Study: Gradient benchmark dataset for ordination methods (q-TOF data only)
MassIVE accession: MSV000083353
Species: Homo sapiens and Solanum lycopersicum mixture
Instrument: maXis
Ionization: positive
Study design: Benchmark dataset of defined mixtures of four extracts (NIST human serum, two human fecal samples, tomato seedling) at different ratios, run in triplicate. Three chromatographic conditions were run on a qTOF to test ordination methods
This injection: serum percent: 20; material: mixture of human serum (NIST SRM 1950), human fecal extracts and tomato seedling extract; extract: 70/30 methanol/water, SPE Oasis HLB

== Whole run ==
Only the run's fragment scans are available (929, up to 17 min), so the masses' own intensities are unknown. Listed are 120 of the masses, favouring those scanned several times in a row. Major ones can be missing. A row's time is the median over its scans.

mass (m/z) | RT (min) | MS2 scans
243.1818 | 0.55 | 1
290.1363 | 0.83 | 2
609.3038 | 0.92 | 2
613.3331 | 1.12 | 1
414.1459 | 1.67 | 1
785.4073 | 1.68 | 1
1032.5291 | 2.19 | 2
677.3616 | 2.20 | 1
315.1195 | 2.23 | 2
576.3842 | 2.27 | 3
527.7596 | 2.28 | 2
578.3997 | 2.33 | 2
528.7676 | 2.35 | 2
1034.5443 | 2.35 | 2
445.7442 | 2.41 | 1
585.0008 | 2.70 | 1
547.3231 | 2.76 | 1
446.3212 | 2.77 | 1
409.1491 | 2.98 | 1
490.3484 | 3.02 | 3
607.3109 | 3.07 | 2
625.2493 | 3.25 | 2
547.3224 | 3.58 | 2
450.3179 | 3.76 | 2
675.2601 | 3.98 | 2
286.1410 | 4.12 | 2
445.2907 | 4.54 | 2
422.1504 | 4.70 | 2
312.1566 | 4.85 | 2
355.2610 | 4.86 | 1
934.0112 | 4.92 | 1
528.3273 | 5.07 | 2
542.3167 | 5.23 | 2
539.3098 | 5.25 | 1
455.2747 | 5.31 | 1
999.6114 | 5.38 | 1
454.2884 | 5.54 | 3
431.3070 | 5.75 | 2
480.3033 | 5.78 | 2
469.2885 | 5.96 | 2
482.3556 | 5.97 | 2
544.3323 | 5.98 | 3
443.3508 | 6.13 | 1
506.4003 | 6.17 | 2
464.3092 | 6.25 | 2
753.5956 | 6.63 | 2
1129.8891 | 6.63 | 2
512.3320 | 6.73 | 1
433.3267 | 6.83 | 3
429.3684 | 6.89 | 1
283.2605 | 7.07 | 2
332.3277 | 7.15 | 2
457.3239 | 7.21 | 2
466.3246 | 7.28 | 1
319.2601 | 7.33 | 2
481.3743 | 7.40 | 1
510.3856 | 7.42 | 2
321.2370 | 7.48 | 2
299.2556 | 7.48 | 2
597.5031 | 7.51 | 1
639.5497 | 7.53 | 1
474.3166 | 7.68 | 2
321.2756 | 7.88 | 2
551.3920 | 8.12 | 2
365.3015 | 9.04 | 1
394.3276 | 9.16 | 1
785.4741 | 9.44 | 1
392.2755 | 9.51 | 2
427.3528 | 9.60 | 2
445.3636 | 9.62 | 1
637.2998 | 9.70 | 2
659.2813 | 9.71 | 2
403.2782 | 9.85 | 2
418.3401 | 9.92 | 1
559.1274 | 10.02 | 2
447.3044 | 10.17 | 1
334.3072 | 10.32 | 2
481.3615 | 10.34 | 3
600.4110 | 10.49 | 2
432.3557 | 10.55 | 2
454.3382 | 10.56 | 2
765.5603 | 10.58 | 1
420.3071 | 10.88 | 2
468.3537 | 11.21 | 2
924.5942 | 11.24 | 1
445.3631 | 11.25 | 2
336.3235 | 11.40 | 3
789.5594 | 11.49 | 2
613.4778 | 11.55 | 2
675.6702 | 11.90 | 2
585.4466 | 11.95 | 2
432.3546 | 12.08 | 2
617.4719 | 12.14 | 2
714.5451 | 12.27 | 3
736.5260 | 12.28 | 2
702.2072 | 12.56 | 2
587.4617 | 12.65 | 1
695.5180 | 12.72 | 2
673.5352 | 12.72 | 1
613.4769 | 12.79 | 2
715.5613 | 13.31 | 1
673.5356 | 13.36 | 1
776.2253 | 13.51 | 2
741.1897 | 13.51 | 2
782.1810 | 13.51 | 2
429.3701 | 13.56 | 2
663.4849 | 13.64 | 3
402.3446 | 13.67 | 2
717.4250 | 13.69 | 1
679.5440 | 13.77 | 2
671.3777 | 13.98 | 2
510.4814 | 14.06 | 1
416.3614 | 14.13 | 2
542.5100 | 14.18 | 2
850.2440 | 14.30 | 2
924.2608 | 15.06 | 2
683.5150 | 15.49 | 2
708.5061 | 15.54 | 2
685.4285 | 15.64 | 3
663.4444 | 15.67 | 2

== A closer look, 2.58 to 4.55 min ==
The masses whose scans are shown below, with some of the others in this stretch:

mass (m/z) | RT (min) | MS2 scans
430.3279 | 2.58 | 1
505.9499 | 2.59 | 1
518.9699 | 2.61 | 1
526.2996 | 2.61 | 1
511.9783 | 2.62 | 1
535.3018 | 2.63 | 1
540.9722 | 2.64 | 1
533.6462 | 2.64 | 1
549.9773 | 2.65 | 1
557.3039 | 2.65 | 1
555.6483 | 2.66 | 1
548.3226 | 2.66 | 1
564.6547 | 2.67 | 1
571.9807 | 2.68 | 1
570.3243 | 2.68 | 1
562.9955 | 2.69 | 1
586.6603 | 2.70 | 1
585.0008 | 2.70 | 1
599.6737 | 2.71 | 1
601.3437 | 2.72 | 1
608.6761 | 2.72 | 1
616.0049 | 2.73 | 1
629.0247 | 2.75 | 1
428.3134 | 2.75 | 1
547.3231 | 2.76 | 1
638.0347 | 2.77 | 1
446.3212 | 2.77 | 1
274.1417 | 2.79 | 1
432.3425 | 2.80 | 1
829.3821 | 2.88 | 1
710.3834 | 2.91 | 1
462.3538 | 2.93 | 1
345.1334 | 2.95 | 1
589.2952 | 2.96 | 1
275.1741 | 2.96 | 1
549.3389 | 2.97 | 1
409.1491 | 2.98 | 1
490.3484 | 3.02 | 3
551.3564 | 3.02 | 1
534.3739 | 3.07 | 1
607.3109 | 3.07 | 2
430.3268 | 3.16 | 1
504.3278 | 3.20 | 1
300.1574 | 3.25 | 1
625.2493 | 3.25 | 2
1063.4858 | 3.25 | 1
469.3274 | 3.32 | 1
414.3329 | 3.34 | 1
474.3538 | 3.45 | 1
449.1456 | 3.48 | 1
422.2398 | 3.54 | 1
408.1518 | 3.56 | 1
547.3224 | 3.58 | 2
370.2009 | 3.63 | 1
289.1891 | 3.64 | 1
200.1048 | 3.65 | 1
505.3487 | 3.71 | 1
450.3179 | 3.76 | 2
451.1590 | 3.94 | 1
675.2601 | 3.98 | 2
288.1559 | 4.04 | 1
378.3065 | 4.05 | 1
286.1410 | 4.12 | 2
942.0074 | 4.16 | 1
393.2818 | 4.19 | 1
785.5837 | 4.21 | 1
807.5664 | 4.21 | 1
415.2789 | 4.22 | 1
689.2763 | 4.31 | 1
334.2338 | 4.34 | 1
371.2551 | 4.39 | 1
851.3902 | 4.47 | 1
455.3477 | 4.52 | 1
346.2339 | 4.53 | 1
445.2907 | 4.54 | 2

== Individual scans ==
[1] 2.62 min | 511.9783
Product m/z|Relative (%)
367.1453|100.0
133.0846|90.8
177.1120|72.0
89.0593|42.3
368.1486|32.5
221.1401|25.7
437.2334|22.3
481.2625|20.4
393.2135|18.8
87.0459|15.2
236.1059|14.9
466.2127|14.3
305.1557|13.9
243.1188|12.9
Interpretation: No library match. No confident formula. Fragments with one fitting formula: 89.0593 C4H9O2+.

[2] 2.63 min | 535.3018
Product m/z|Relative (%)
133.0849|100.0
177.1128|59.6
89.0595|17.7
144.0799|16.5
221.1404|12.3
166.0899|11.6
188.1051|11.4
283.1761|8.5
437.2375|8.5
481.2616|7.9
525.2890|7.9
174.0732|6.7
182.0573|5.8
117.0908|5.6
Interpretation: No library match. No confident formula. Fragments with one fitting formula: 144.0799 C10H10N+, 117.0908 C6H13O2+, 89.0595 C4H9O2+.

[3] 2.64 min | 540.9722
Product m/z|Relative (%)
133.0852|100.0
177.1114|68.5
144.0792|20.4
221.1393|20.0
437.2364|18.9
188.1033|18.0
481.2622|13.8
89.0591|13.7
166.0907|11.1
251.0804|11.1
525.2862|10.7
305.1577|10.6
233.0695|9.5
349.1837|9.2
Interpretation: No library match. No confident formula. Fragments with one fitting formula: 133.0852 C6H13O3+, 89.0591 C4H9O2+.

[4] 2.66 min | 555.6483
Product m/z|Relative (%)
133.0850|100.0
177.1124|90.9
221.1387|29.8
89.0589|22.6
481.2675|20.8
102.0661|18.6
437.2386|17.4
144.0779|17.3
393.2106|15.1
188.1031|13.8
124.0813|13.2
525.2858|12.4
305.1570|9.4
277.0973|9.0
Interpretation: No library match. No confident formula. Fragments with one fitting formula: 102.0661 C3H8N3O+, 89.0589 C4H9O2+.

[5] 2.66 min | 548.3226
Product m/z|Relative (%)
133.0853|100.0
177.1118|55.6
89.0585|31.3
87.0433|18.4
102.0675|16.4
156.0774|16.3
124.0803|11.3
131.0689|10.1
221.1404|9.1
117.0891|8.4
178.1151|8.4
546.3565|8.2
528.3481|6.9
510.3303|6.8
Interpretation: Best ion formula, uncertain: C23H50NO13+. Confidence 0.58.
Candidates for C23H46O13 [M+NH4]+, with the chance of each: 21% O=C(O)CCOCCOCCOCCOCCOCCOCCOCCOCCOCCOCCO; 9% COC(=O)COCCOCCOCCOCCOCCOCCOCCOCCOCCOCCO; 70% other
Annotated peaks: m/z 87.0433 C4H7O2+; m/z 89.0585 C4H9O2+; m/z 131.0689 C6H11O3+; m/z 133.0853 C6H13O3+; m/z 177.1118 C8H17O4+

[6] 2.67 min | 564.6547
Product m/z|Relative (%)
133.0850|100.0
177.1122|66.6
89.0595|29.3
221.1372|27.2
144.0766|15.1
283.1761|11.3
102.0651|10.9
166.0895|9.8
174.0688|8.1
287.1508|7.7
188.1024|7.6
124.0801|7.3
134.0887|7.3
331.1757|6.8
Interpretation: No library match. No confident formula. Fragments with one fitting formula: 89.0595 C4H9O2+.

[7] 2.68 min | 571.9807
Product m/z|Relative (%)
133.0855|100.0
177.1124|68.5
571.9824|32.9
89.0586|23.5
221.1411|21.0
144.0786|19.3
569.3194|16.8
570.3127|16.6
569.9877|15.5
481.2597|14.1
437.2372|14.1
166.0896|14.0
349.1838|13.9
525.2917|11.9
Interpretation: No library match. No confident formula. Fragments with one fitting formula: 133.0855 C6H13O3+.

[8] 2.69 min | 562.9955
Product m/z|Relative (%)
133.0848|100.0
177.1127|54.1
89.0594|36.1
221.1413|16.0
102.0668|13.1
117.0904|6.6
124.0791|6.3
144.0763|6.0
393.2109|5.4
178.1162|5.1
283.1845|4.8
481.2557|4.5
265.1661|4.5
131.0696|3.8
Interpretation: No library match. No confident formula. Fragments with one fitting formula: 144.0763 C5H10N3O2+, 117.0904 C6H13O2+, 89.0594 C4H9O2+.

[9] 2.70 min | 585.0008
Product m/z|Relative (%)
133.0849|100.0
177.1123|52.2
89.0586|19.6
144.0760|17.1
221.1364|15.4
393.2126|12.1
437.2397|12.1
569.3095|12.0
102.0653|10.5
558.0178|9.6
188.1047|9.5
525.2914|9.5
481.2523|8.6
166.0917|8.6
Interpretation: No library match. No confident formula. Fragments with one fitting formula: 144.0760 C5H10N3O2+, 102.0653 C3H8N3O+.

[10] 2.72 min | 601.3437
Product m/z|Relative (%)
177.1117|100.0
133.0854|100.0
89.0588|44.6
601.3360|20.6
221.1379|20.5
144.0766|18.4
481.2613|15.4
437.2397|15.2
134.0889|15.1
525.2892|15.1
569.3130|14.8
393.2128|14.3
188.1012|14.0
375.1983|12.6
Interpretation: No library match. No confident formula. Fragments with one fitting formula: 144.0766 C5H10N3O2+, 133.0854 C6H13O3+, 89.0588 C4H9O2+.

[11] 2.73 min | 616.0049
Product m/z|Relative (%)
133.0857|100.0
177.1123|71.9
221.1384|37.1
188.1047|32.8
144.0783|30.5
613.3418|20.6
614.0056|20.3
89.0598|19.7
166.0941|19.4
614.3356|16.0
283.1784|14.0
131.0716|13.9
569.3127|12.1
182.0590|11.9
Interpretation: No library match. No confident formula. Fragments with one fitting formula: 133.0857 C6H13O3+, 89.0598 C4H9O2+.

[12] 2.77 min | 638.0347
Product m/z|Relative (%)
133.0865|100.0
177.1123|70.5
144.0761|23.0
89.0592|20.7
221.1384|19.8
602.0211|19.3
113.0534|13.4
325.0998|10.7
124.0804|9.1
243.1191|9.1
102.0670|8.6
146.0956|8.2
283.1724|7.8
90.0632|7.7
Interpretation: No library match. No confident formula. Fragments with one fitting formula: 146.0956 C10H12N+, 144.0761 C5H10N3O2+, 89.0592 C4H9O2+.

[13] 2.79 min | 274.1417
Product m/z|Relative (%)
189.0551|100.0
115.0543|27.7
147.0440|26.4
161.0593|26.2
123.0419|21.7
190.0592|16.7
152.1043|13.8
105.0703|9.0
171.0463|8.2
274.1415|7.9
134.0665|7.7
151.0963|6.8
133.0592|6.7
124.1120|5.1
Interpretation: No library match. No confident formula. Fragments with one fitting formula: 151.0963 C6H15O4+, 124.1120 C8H14N+.

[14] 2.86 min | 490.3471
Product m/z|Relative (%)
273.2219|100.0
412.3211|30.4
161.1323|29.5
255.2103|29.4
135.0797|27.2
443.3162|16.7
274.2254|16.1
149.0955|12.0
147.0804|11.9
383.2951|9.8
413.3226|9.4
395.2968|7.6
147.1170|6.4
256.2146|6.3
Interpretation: C29H48NO5+; most likely C29H47NO5 as [M+H]+. No structure assigned. Confidence 0.95. Class: Steroids and steroid derivatives.
Candidates for C29H47NO5 [M+H]+, with the chance of each: 10% CC(=O)OC1CC(CO)CNC12OC1CC3C4CCC5CC(O)CCC5(C)C4CCC3(C)C1C2C (in silico); 90% other
Annotated peaks: m/z 135.0797 C9H11O+; m/z 147.0804 C10H11O+; m/z 147.1170 C11H15+; m/z 149.0955 C10H13O+; m/z 161.1323 C12H17+; m/z 255.2103 C19H27+; m/z 412.3211 C27H42NO2+ loss of C2H6O3

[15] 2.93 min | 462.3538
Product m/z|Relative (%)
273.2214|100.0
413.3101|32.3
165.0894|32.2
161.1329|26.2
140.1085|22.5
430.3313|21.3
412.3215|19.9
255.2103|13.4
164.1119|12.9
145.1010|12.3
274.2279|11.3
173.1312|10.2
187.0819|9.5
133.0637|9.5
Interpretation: Composition C28H48NO4+; not identified further. Confidence 0.93.
Annotated peaks: m/z 133.0637 C9H9O+; m/z 145.1010 C11H13+; m/z 161.1329 C12H17+; m/z 173.1312 C13H17+; m/z 255.2103 C19H27+; m/z 273.2214 C19H29O+ loss of C9H19NO3; m/z 274.2279 C19H30O+•; m/z 430.3313 C27H44NO3+ loss of CH4O

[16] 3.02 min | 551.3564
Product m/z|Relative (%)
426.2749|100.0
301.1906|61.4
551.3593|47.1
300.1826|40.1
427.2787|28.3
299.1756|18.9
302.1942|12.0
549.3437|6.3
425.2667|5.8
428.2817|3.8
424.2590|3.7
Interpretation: Best ion formula, uncertain: C32H47N4O4+. Confidence 0.50.
Annotated peaks: m/z 299.1756 C18H23N2O2+; m/z 300.1826 C18H24N2O2+•; m/z 301.1906 C18H25N2O2+; m/z 425.2667 C27H37O4+ loss of C5H10N4; m/z 551.3593 precursor

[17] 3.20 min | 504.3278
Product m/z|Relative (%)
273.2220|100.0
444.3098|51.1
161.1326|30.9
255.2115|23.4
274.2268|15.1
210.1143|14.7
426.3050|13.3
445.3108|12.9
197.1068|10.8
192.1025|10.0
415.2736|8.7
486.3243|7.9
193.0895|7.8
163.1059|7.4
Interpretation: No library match. No confident formula. Precursor loses C2H4O2 to 444.3098.

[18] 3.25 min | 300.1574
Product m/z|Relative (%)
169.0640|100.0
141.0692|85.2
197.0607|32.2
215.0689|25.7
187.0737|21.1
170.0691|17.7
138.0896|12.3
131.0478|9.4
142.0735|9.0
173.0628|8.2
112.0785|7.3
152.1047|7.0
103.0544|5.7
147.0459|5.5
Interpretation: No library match. No confident formula. Fragments with one fitting formula: 141.0692 C11H9+, 103.0544 C8H7+.

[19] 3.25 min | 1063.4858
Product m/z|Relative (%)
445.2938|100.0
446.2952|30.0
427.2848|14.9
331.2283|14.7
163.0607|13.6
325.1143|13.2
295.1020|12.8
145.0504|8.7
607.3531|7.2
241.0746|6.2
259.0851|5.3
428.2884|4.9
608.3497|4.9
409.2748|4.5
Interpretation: C50H79O24+; most likely C50H78O24 as [M+H]+. No structure assigned. Confidence 0.90. Class: Steroids and steroid derivatives. This scan alone may not settle the call.
Annotated peaks: m/z 295.1020 C11H19O9+; m/z 445.2938 C27H41O5+; m/z 607.3531 C26H55O15+

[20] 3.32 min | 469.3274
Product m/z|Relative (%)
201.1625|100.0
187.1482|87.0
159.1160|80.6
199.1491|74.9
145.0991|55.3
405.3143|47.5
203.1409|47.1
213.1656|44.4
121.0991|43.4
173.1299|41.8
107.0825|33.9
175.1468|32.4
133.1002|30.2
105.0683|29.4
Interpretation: Composition C30H45O4+; not identified further. This scan alone may not settle the call.

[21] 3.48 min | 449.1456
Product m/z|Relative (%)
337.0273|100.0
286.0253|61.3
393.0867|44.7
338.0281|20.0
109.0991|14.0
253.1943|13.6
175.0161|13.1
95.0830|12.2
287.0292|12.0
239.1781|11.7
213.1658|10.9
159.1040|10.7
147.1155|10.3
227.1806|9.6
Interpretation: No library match. No confident formula. Precursor loses C4H8 to 393.0867.

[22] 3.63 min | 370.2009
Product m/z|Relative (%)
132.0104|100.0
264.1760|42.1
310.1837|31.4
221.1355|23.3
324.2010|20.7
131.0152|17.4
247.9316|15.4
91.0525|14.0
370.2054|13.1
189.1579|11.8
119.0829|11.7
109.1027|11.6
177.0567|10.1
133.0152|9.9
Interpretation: Best ion formula, uncertain: C19H32NO4S+. Confidence 0.62.
Annotated peaks: m/z 131.0152 C5H7O2S+; m/z 132.0104 C4H6NO2S+; m/z 310.1837 C17H28NO2S+ loss of C2H4O2; m/z 370.2054 precursor

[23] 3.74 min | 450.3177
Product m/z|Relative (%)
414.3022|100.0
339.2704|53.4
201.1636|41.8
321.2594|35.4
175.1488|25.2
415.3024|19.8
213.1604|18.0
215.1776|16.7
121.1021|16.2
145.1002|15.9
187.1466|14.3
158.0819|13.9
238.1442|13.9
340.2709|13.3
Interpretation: Composition C26H44NO5+; not identified further. This scan alone may not settle the call.

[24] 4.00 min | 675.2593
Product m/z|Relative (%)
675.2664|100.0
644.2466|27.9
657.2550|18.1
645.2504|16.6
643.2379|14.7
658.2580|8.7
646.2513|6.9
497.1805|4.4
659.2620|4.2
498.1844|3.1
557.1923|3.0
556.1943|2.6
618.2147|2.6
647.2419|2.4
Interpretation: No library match. No confident formula. Precursor loses CH4O to 643.2379.

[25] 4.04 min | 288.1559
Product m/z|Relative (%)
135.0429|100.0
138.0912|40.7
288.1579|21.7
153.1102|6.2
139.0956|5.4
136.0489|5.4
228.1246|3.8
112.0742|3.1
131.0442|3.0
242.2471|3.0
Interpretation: Best ion formula, uncertain: C15H23NNaO3+. This scan alone may not settle the call. Confidence 0.64.
Annotated peaks: m/z 135.0429 C8H7O2+ loss of C7H16NNaO; m/z 138.0912 C8H12NO+ loss of C7H11NaO2; m/z 288.1579 precursor

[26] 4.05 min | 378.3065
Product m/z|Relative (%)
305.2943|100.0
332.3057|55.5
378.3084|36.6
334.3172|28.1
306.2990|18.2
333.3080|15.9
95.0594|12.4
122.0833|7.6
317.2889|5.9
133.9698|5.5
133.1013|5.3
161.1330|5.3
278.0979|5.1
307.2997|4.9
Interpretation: C22H40N3O2+; most likely C22H39N3O2 as [M+H]+. No structure assigned. Confidence 0.93. Class: Carboxylic acids and derivatives.
Candidates for C22H39N3O2 [M+H]+, with the chance of each: 19% CCCCCCCCCCCCCCCC1NC(C(=O)O)Cc2[nH]cnc21 (in silico); 81% other
Annotated peaks: m/z 95.0594 C5H7N2+; m/z 133.1013 C10H13+; m/z 305.2943 C20H37N2+ loss of C2H3NO2; m/z 332.3057 C21H38N3+ loss of CH2O2; m/z 378.3084 precursor

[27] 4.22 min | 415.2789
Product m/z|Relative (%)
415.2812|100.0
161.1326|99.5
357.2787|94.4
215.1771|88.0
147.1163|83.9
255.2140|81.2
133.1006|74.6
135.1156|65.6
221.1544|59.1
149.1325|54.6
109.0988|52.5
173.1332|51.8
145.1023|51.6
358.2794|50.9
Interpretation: [M+Na]+ of C24H40O4; probably ChenoDeoxyCholic acid, CC(CCC(=O)O)C1CCC2C3C(O)CC4CC(O)CCC4(C)C3CCC12C or a near isomer. Confidence 0.72. Class: Steroids and steroid derivatives.
Candidates for C24H40O4 [M+Na]+, with the chance of each: 13% ChenoDeoxyCholic acid, CC(CCC(=O)O)C1CCC2C3C(O)CC4CC(O)CCC4(C)C3CCC12C; 9% Deoxycholic acid, CC(CCC(=O)O)C1CCC2C3CCC4CC(O)CCC4(C)C3CC(O)C12C; 4% Hyodeoxycholic acid, CC(CCC(=O)O)C1CCC2C3CC(O)C4CC(O)CCC4(C)C3CCC12C; 74% other
Annotated peaks: m/z 133.1006 C10H13+; m/z 135.1156 C10H15+; m/z 147.1163 C11H15+; m/z 149.1325 C11H17+; m/z 161.1326 C12H17+; m/z 357.2787 C24H37O2+; m/z 415.2812 precursor

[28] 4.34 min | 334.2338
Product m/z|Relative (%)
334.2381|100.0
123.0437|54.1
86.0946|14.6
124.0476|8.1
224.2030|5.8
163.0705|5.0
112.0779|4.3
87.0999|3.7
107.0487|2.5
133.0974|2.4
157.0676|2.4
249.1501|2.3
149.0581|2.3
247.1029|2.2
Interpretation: Best ion formula, uncertain: C20H32NO3+. This scan alone may not settle the call. Confidence 0.87.
Annotated peaks: m/z 107.0487 C7H7O+; m/z 123.0437 C7H7O2+; m/z 334.2381 precursor

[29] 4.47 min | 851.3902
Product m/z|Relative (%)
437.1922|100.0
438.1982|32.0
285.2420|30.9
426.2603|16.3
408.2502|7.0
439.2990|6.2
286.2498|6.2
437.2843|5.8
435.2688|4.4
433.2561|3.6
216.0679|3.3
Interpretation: Best ion formula, uncertain: C48H60NaO12+. This scan alone may not settle the call. Confidence 0.77.
Annotated peaks: m/z 285.2420 C17H33O3+; m/z 426.2603 C23H38O7+•; m/z 435.2688 C23H40NaO6+; m/z 437.1922 C24H30NaO6+; m/z 437.2843 C23H42NaO6+; m/z 439.2990 C32H39O+

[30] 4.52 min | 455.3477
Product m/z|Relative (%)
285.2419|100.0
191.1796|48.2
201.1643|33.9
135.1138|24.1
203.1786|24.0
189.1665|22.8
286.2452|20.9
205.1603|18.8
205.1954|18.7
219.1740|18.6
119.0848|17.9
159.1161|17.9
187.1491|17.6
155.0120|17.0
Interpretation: Composition C30H47O3+; not identified further. Confidence 0.99. Class: Prenol lipids.
Candidates for C30H46O3 [M+H]+, with the chance of each: 11% Randialic acid B, CC1=C2C3=CCC4C5(C)CCC(O)C(C)(C)C5CCC4(C)C3(C)CCC2(C(=O)O)CCC1C; 89% other
Annotated peaks: m/z 119.0848 C9H11+; m/z 159.1161 C12H15+; m/z 191.1796 C14H23+; m/z 203.1786 C15H23+; m/z 219.1740 C15H23O+; m/z 285.2419 C17H33O3+ loss of C13H14

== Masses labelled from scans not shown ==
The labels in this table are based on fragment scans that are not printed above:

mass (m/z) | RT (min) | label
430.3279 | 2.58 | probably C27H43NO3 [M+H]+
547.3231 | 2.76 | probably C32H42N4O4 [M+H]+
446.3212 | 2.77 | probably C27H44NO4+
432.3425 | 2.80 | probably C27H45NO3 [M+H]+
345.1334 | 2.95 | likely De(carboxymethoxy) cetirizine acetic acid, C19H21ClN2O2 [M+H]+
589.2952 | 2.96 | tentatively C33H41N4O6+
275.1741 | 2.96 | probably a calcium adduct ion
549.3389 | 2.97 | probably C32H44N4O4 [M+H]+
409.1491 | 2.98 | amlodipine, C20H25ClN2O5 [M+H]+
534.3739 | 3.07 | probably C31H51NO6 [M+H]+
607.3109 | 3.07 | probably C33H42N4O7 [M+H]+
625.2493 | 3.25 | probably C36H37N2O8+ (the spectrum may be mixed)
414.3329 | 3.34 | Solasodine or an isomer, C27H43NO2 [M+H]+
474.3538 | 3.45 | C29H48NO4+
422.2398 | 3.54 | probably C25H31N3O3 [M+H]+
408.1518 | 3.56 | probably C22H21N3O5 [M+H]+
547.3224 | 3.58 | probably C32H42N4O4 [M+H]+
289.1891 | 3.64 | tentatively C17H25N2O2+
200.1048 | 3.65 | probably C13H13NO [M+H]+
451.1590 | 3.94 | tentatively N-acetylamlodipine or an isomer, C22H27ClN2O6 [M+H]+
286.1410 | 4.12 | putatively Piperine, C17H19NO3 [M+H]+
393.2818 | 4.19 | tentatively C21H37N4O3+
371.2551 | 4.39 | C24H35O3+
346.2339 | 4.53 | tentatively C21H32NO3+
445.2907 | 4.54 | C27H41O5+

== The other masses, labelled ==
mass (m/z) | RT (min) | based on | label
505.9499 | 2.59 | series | likely a PEG-type polymer or detergent, one of a series 44.026 Da apart in neutral mass
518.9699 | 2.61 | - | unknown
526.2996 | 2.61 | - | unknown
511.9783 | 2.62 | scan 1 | unknown
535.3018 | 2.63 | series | likely a PEG-type polymer or detergent, one of a series 44.026 Da apart in neutral mass
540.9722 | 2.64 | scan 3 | unknown
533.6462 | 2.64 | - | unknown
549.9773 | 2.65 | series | likely a PEG-type polymer or detergent, one of a series 44.026 Da apart in neutral mass
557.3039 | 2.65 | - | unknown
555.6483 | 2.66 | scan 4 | unknown
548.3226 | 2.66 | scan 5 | tentatively C23H50NO13+
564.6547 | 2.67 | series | likely a PEG-type polymer or detergent, one of a series 44.026 Da apart in neutral mass
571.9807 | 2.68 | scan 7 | unknown
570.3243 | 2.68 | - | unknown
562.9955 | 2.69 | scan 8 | unknown
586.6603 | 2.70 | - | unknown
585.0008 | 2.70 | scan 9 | unknown
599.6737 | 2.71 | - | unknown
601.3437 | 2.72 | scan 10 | unknown
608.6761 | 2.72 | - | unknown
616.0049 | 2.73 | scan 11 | unknown
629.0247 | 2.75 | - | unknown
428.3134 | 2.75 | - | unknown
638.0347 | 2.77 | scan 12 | unknown
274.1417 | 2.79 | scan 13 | unknown
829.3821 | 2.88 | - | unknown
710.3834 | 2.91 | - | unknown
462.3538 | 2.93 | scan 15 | C28H48NO4+
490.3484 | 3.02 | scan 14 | probably C29H47NO5 [M+H]+
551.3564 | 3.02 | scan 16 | tentatively C32H47N4O4+
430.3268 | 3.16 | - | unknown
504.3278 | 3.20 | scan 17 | unknown
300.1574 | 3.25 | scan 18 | unknown
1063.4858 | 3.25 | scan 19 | probably C50H78O24 [M+H]+
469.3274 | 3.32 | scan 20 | probably C30H45O4+
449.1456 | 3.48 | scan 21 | unknown
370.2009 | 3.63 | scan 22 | tentatively C19H32NO4S+
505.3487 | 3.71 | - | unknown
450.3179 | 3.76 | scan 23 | probably C26H44NO5+
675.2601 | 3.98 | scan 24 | unknown
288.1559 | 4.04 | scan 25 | tentatively C15H23NNaO3+
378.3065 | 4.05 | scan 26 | probably C22H39N3O2 [M+H]+
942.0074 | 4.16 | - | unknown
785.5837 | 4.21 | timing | probably [2M+H]+ of the molecule that gives 415.2789 (likely ChenoDeoxyCholic acid or an isomer)
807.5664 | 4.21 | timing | probably [2M+Na]+ of the molecule that gives 415.2789 (likely ChenoDeoxyCholic acid or an isomer)
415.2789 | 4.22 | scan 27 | likely ChenoDeoxyCholic acid or an isomer, C24H40O4 [M+Na]+
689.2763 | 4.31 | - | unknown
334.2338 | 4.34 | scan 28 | tentatively C20H32NO3+
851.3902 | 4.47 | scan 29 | tentatively C48H60NaO12+
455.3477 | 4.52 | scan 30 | C30H47O3+

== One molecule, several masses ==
- At 4.22 min, 3 masses probably come from one molecule, likely ChenoDeoxyCholic acid or an isomer (C24H40O4): 415.2789 [M+Na]+, 785.5837 [2M+H]+ and 807.5664 [2M+Na]+.